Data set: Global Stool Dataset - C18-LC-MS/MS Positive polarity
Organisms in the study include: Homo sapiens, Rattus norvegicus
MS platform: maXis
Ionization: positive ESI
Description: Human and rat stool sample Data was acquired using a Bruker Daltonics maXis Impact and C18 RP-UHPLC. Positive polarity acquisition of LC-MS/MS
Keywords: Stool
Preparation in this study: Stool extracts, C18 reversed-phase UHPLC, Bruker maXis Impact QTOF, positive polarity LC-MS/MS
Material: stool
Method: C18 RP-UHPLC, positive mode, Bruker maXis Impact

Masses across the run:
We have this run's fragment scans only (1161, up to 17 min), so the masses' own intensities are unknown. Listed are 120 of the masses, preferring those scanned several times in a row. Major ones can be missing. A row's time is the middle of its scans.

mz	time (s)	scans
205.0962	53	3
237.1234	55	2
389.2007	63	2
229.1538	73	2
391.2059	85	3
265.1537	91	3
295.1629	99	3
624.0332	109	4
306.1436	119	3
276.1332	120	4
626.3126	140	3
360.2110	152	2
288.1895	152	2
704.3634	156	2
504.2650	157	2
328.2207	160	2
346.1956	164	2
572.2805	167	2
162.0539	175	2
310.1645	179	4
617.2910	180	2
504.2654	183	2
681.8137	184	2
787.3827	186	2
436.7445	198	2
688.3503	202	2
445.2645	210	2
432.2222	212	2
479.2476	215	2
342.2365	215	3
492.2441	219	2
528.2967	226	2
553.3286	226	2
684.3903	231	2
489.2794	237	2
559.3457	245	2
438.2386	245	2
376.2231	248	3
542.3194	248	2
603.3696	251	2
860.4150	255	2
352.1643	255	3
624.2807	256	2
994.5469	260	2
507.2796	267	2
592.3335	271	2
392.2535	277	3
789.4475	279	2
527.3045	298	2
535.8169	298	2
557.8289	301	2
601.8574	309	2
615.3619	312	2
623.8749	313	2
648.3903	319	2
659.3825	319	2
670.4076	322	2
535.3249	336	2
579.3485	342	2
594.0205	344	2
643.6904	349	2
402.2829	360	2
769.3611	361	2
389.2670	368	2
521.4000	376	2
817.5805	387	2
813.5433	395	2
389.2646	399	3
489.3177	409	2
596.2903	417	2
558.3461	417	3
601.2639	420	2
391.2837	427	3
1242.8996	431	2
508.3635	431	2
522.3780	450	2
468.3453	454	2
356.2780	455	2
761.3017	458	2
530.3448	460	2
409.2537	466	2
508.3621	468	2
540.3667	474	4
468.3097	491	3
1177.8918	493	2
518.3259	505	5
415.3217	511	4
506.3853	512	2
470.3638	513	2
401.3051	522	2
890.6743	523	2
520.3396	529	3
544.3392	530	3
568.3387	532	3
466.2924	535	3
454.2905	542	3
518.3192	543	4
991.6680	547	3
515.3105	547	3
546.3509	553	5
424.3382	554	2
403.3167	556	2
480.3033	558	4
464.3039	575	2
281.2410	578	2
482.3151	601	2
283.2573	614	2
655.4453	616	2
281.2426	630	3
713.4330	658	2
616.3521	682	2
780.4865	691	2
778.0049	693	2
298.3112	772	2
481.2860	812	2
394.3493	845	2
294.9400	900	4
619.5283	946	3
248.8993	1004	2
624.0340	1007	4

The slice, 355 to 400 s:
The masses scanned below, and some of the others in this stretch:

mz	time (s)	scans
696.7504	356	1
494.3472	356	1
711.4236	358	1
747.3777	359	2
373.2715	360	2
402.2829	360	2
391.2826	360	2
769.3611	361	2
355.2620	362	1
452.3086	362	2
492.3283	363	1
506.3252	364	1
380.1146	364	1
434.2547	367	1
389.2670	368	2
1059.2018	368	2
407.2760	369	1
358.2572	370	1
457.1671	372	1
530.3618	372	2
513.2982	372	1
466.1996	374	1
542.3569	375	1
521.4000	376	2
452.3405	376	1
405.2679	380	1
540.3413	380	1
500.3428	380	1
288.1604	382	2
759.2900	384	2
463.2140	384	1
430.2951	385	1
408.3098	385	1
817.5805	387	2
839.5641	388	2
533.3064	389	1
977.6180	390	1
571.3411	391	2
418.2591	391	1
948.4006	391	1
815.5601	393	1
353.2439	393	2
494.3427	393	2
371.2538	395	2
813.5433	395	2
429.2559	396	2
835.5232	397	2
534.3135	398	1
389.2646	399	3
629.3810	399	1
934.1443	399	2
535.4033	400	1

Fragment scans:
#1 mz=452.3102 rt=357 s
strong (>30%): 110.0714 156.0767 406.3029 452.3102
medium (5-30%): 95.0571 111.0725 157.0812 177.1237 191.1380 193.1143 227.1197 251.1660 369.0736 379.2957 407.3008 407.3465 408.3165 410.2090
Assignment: Tentative composition C24H42N3O5+.
Peak formulas, by exact mass: 110.0714 C5H8N3+; 156.0767 C6H10N3O2+; 177.1237 C7H17N2O3+; 191.1380 C8H19N2O3+; 379.2957 C22H39N2O3+ (C2H3NO2 lost); 406.3029 C23H40N3O3+ (CH2O2 lost); 408.3165 C23H42N3O3+ (CO2 lost); 452.3102 C24H42N3O5+ (precursor)
Ranked candidates for C24H41N3O5 [M+H]+: O=C(O)CCCCCCCCCCCCCCCCC(=O)NC(Cc1cnc[nH]1)C(=O)O (in silico) (0.12); other (0.88)

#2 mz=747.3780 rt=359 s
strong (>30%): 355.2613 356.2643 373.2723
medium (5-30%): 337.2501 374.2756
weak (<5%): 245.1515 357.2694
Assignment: The ion is C36H59O16+.
Peak formulas, by exact mass: 245.1515 C16H21O2+; 337.2501 C24H33O+; 355.2613 C24H35O2+; 373.2723 C24H37O3+

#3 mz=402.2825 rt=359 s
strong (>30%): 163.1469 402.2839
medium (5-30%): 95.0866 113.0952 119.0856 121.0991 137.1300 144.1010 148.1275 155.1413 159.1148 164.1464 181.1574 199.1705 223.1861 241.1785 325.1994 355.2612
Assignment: C21H40NO6+; most likely C21H39NO6 as [M+H]+. No structure assigned. This scan alone may not settle the call.
Peak formulas, by exact mass: 95.0866 C7H11+; 113.0952 C7H13O+; 119.0856 C9H11+; 121.0991 C9H13+; 144.1010 C7H14NO2+; 155.1413 C10H19O+; 159.1148 C12H15+; 163.1469 C12H19+; 181.1574 C12H21O+; 199.1705 C12H23O2+; 241.1785 C14H25O3+; 325.1994 C18H29O5+; 402.2839 C21H40NO6+ (precursor)

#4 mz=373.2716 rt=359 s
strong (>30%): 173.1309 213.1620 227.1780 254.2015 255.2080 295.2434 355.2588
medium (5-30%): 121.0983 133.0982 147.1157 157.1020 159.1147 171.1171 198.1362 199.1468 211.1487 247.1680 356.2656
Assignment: Precursor ion composition C24H37O3+; no structure assigned.
Peak formulas, by exact mass: 147.1157 C11H15+; 157.1020 C12H13+; 159.1147 C12H15+; 171.1171 C13H15+; 173.1309 C13H17+; 199.1468 C15H19+; 211.1487 C16H19+; 213.1620 C16H21+; 227.1780 C17H23+; 247.1680 C16H23O2+; 255.2080 C19H27+; 295.2434 C22H31+ (C2H6O3 lost); 355.2588 C24H35O2+ (H2O lost)

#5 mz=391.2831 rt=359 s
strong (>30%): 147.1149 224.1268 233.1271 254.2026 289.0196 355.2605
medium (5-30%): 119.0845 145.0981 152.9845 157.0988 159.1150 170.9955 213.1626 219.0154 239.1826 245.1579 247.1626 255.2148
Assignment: The ion is C24H39O4+. Some main peaks are unassigned, so the spectrum may be mixed.

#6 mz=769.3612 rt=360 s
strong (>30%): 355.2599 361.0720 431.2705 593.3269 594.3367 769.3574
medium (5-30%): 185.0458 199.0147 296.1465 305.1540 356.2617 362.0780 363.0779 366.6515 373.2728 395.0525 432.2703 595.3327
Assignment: C36H58NaO16+; most likely C36H58O16 as [M+Na]+. No structure assigned.
Peak formulas, by exact mass: 185.0458 C8H9O5+; 431.2705 C24H40NaO5+; 593.3269 C30H50NaO10+; 769.3574 C36H58NaO16+ (precursor)
Ranked candidates for C36H58O16 [M+Na]+: CC(CCC(=O)OC1OC(CO)C(O)C(O)C1OC1OC(C(=O)O)C(O)C(O)C1O)C1CCC2C3C(O)CC4CC(O)CCC4(C)C3CC(O)C12C (in silico) (0.05); CC(CCC(=O)O)C1CCC2C3C(O)CC4CC(OC5OC(CO)C(O)C(O)C5OC5OC(C(=O)O)C(O)C(O)C5O)CCC4(C)C3CC(O)C12C (in silico) (0.04); CC(CCC(=O)O)C1CCC2C3C(O)CC4CC(OC5OC(CO)C(O)C(OC6OC(C(=O)O)C(O)C(O)C6O)C5O)CCC4(C)C3CC(O)C12C (in silico) (0.03); CC(CCC(=O)O)C1CCC2C3C(O)CC4CC(OC5OC(CO)C(OC6OC(C(=O)O)C(O)C(O)C6O)C(O)C5O)CCC4(C)C3CC(O)C12C (in silico) (0.03); other (0.85)

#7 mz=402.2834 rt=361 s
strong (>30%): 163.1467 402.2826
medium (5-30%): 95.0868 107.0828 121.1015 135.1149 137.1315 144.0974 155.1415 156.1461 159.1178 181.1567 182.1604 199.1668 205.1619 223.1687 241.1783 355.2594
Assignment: C21H40NO6+; most likely C21H39NO6 as [M+H]+. No structure assigned. This scan alone may not settle the call.
Peak formulas, by exact mass: 95.0868 C7H11+; 121.1015 C9H13+; 135.1149 C10H15+; 137.1315 C10H17+; 155.1415 C10H19O+; 159.1178 C12H15+; 163.1467 C12H19+; 181.1567 C12H21O+; 199.1668 C12H23O2+; 223.1687 C14H23O2+; 241.1783 C14H25O3+; 402.2826 C21H40NO6+ (precursor)

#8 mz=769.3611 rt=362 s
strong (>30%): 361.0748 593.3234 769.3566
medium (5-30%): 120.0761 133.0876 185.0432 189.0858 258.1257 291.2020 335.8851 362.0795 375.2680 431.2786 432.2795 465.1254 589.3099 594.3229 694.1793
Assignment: C36H58NaO16+; most likely C36H58O16 as [M+Na]+. No structure assigned. This scan alone may not settle the call.
Peak formulas, by exact mass: 189.0858 C10H14NaO2+; 465.1254 C18H25O14+; 593.3234 C30H50NaO10+; 769.3566 C36H58NaO16+ (precursor)

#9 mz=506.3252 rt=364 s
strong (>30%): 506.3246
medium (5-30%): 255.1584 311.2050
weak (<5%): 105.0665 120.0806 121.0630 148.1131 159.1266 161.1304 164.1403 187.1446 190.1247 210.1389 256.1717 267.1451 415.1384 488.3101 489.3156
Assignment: Losses from the precursor: H2O to 488.3101. Small ions: 120.0806 C8H10N+. Commonly read as 120.0806 (phenylalanine immonium), though other structures fit.

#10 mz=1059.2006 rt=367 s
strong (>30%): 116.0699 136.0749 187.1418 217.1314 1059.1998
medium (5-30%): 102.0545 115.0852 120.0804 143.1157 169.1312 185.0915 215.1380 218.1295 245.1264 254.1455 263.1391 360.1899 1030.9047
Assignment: Small ions: 116.0699 C5H10NO2+, 115.0852 C5H11N2O+, 102.0545 C4H8NO2+.

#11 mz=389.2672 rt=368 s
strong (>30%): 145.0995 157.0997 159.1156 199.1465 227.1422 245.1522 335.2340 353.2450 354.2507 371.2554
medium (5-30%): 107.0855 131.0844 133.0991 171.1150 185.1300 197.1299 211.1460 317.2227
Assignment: The ion is C24H37O4+. Likely class: Steroids and steroid derivatives.
Peak formulas, by exact mass: 107.0855 C8H11+; 131.0844 C10H11+; 133.0991 C10H13+; 145.0995 C11H13+; 157.0997 C12H13+; 159.1156 C12H15+; 171.1150 C13H15+; 185.1300 C14H17+; 197.1299 C15H17+; 199.1465 C15H19+; 211.1460 C16H19+; 227.1422 C16H19O+; 245.1522 C16H21O2+; 317.2227 C24H29+; 335.2340 C24H31O+ (3 H2O lost); 353.2450 C24H33O2+ (2 H2O lost); 371.2554 C24H35O3+ (H2O lost)

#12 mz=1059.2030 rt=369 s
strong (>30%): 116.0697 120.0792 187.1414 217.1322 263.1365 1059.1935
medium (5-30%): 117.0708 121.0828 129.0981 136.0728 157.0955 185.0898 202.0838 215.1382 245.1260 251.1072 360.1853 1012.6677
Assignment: Small ions: 116.0697 C5H10NO2+.

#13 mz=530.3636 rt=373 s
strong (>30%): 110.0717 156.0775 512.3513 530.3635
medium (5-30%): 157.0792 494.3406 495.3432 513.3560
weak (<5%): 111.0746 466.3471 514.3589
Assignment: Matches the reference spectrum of His-HDCA. Formula C30H47N3O5, ion [M+H]+, structure CC(CCC(=O)NC(Cc1c[nH]cn1)C(=O)O)C1CCC2C3CC(O)C4CC(O)CCC4(C)C3CCC12C. Could also be His-CDCA (CC(CCC(=O)NC(Cc1c[nH]cn1)C(=O)O)C1CCC2C3C(O)CC4CC(O)CCC4(C)C3CCC12C).
Peak formulas, by exact mass: 110.0717 C5H8N3+; 494.3406 C30H44N3O3+ (2 H2O lost); 512.3513 C30H46N3O4+ (H2O lost)

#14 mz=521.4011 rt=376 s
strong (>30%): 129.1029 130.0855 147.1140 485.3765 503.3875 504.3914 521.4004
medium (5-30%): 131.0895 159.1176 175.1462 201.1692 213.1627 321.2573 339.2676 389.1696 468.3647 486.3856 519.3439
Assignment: Losses from the precursor: H2O to 503.3875, 2 H2O to 485.3765.

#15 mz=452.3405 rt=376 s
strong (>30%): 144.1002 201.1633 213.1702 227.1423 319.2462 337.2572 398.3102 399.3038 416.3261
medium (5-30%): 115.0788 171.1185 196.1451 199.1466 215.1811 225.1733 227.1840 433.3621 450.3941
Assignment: Tentative composition C26H46NO5+.

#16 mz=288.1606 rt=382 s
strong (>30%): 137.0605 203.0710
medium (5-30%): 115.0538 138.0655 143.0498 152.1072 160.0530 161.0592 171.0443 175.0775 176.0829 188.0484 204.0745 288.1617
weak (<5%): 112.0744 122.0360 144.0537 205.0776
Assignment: The ion is C17H22NO3+. Likely class: Phenols.
Peak formulas, by exact mass: 115.0538 C9H7+; 137.0605 C8H9O2+; 143.0498 C10H7O+; 152.1072 C9H14NO+; 171.0443 C11H7O2+; 203.0710 C12H11O3+ (C5H11N lost); 288.1617 C17H22NO3+ (precursor)

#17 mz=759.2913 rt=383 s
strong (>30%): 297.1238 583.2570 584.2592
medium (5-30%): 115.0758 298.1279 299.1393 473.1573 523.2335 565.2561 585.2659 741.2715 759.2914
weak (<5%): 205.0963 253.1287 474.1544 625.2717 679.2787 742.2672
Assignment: C39H43N4O12+; most likely C39H42N4O12 as [M+H]+. No structure assigned. This scan alone may not settle the call.
Peak formulas, by exact mass: 115.0758 C6H11O2+; 205.0963 C11H13N2O2+; 741.2715 C39H41N4O11+ (H2O lost); 759.2914 C39H43N4O12+ (precursor)

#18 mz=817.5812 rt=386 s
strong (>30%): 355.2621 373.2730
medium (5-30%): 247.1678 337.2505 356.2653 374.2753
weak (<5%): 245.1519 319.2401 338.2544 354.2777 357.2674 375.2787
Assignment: The ion is C48H81O10+.
Peak formulas, by exact mass: 245.1519 C16H21O2+; 247.1678 C16H23O2+; 337.2505 C24H33O+; 355.2621 C24H35O2+; 373.2730 C24H37O3+

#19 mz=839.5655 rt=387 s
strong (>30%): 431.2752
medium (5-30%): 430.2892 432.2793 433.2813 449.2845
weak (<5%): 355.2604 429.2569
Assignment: The ion is C48H80NaO10+.

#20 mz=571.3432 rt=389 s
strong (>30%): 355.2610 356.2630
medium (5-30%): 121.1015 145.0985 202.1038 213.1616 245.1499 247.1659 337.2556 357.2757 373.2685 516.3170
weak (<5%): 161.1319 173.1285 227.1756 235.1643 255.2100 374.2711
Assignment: C30H51O10+; most likely C30H50O10 as [M+H]+. No structure assigned. Some main peaks are unassigned, so the spectrum may be mixed.

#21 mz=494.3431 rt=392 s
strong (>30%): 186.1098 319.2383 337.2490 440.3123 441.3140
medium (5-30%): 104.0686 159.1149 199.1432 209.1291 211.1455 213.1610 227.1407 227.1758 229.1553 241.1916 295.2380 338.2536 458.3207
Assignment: C28H48NO6+; most likely C28H47NO6 as [M+H]+. No structure assigned.
Peak formulas, by exact mass: 104.0686 C4H10NO2+; 159.1149 C12H15+; 186.1098 C9H16NO3+; 211.1455 C16H19+; 213.1610 C16H21+; 227.1407 C16H19O+; 229.1553 C16H21O+; 241.1916 C18H25+; 440.3123 C28H42NO3+ (3 H2O lost); 458.3207 C28H44NO4+ (2 H2O lost)
Ranked candidates for C28H47NO6 [M+H]+: CCOC(=O)CNC(=O)CCC(C)C1CCC2C3C(O)CC4CC(O)CCC4(C)C3CC(O)C12C (0.05); CC(CCC(=O)NCCCC(=O)O)C1CCC2C3C(O)CC4CC(O)CCC4(C)C3CC(O)C12C (in silico) (0.05); other (0.90)

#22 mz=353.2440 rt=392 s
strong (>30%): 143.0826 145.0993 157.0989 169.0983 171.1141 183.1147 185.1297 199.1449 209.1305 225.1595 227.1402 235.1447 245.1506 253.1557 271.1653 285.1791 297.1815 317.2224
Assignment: The ion is C24H33O2+. This scan alone may not settle the call.
Peak formulas, by exact mass: 145.0993 C11H13+; 157.0989 C12H13+; 183.1147 C14H15+; 185.1297 C14H17+; 209.1305 C16H17+; 227.1402 C16H19O+; 235.1447 C18H19+; 245.1506 C16H21O2+; 253.1557 C18H21O+; 271.1653 C18H23O2+ (C6H10 lost); 297.1815 C20H25O2+ (C4H8 lost); 317.2224 C24H29+ (2 H2O lost)

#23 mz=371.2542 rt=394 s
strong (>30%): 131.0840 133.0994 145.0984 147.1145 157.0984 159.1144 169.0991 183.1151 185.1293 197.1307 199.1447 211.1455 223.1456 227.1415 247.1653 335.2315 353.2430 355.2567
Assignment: The ion is C24H35O3+. This scan alone may not settle the call.
Peak formulas, by exact mass: 131.0840 C10H11+; 133.0994 C10H13+; 147.1145 C11H15+; 159.1144 C12H15+; 169.0991 C13H13+; 183.1151 C14H15+; 197.1307 C15H17+; 211.1455 C16H19+; 223.1456 C17H19+; 227.1415 C16H19O+; 353.2430 C24H33O2+ (H2O lost)
Ranked candidates: 7-Ketodeoxycholic acid, CC(CCC(=O)O)C1CCC2C3C(=O)CC4CC(O)CCC4(C)C3CC(O)C12C as [M+H-2H2O]+ (0.13); 3-Oxo-5beta-chola-7,9(11)-dien-24-oic Acid, CC(CCC(=O)O)C1CCC2C3=CCC4CC(=O)CCC4(C)C3=CCC21C as [M+H]+ (0.11); 3,12-Diketocholanic acid, CC(CCC(=O)O)C1CCC2C3CCC4CC(=O)CCC4(C)C3CC(=O)C12C as [M+H-H2O]+ (0.08); 3,7-Diketocholanic acid, CC(CCC(=O)O)C1CCC2C3C(=O)CC4CC(=O)CCC4(C)C3CCC12C as [M+H-H2O]+ (0.05); other (0.63)

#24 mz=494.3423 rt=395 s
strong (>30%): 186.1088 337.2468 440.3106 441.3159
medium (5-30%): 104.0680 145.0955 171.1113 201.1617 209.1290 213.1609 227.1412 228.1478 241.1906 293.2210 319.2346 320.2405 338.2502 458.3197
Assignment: Tentative composition C28H48NO6+. This scan alone may not settle the call.
Peak formulas, by exact mass: 201.1617 C15H21+; 213.1609 C16H21+; 227.1412 C16H19O+; 320.2405 C16H34NO5+; 458.3197 C28H44NO4+ (2 H2O lost)
Ranked candidates for C28H47NO6 [M+H]+: CCOC(=O)CNC(=O)CCC(C)C1CCC2C3C(O)CC4CC(O)CCC4(C)C3CC(O)C12C (0.17); other (0.83)

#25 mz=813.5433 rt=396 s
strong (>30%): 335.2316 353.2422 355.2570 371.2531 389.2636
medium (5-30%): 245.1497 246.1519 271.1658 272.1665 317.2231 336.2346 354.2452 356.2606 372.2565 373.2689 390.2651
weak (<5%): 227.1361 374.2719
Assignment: The ion is C48H77O10+.
Peak formulas, by exact mass: 271.1658 C18H23O2+; 317.2231 C24H29+; 353.2422 C24H33O2+; 371.2531 C24H35O3+; 373.2689 C24H37O3+; 389.2636 C24H37O4+

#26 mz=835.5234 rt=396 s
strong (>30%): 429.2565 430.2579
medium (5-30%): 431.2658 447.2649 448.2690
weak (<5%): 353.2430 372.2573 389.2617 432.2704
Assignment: The ion is C48H76NaO10+.

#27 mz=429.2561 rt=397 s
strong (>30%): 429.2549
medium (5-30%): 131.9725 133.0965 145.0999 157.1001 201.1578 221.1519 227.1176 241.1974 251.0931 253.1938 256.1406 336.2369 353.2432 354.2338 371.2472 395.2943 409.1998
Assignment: Tentative composition C24H38NaO5+. This scan alone may not settle the call.

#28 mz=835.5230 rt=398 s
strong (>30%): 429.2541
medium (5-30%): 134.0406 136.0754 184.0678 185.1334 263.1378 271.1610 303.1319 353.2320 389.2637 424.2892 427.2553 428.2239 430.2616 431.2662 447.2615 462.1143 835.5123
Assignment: The ion is C48H76NaO10+. This scan alone may not settle the call.
Peak formulas, by exact mass: 185.1334 C14H17+; 263.1378 C17H20NaO+; 303.1319 C19H20NaO2+

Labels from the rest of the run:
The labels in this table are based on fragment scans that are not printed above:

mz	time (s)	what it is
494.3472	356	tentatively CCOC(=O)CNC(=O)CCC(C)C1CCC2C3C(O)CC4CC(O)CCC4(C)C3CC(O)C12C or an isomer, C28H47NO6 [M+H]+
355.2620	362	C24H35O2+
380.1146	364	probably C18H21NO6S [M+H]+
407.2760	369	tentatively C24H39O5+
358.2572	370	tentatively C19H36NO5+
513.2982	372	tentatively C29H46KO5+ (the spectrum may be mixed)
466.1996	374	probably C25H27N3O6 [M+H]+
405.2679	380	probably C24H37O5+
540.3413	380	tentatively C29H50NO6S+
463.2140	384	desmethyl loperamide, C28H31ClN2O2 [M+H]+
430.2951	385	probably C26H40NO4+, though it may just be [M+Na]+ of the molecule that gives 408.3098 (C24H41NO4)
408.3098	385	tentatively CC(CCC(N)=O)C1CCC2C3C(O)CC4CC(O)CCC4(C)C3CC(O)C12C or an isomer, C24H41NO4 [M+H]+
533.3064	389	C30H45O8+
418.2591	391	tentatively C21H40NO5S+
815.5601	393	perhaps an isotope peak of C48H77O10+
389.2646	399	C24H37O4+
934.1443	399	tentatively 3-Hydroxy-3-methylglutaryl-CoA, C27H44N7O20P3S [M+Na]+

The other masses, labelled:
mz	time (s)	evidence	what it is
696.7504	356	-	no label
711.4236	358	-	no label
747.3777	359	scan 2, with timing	probably [M+H]+ of the molecule that gives 769.3611 (C36H58O16)
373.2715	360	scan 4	C24H37O3+
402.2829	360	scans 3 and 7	probably C21H39NO6 [M+H]+
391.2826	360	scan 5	probably C24H39O4+ (the spectrum may be mixed)
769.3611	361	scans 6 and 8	probably C36H58O16 [M+Na]+
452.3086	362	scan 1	tentatively C24H42N3O5+
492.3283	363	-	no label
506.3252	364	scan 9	no label
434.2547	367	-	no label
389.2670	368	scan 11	C24H37O4+
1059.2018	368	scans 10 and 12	no label
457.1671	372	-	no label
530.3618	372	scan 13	putatively His-HDCA or an isomer, C30H47N3O5 [M+H]+
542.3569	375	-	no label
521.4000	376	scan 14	no label
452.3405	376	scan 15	tentatively C26H46NO5+
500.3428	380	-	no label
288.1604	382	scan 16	C17H22NO3+
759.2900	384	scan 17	probably C39H42N4O12 [M+H]+
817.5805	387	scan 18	C48H81O10+
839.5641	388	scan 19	C48H80NaO10+
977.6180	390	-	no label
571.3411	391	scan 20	probably C30H50O10 [M+H]+ (the spectrum may be mixed)
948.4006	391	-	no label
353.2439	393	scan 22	probably C24H33O2+
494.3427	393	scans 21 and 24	probably C28H47NO6 [M+H]+
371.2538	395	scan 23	probably C24H35O3+
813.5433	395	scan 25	C48H77O10+
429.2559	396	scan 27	tentatively C24H38NaO5+
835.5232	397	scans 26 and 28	C48H76NaO10+
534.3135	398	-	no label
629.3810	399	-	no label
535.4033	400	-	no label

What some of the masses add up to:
- At 361 s, 2 masses probably come from one molecule, C36H58O16: 769.3611 [M+Na]+ and 747.3777 [M+H]+.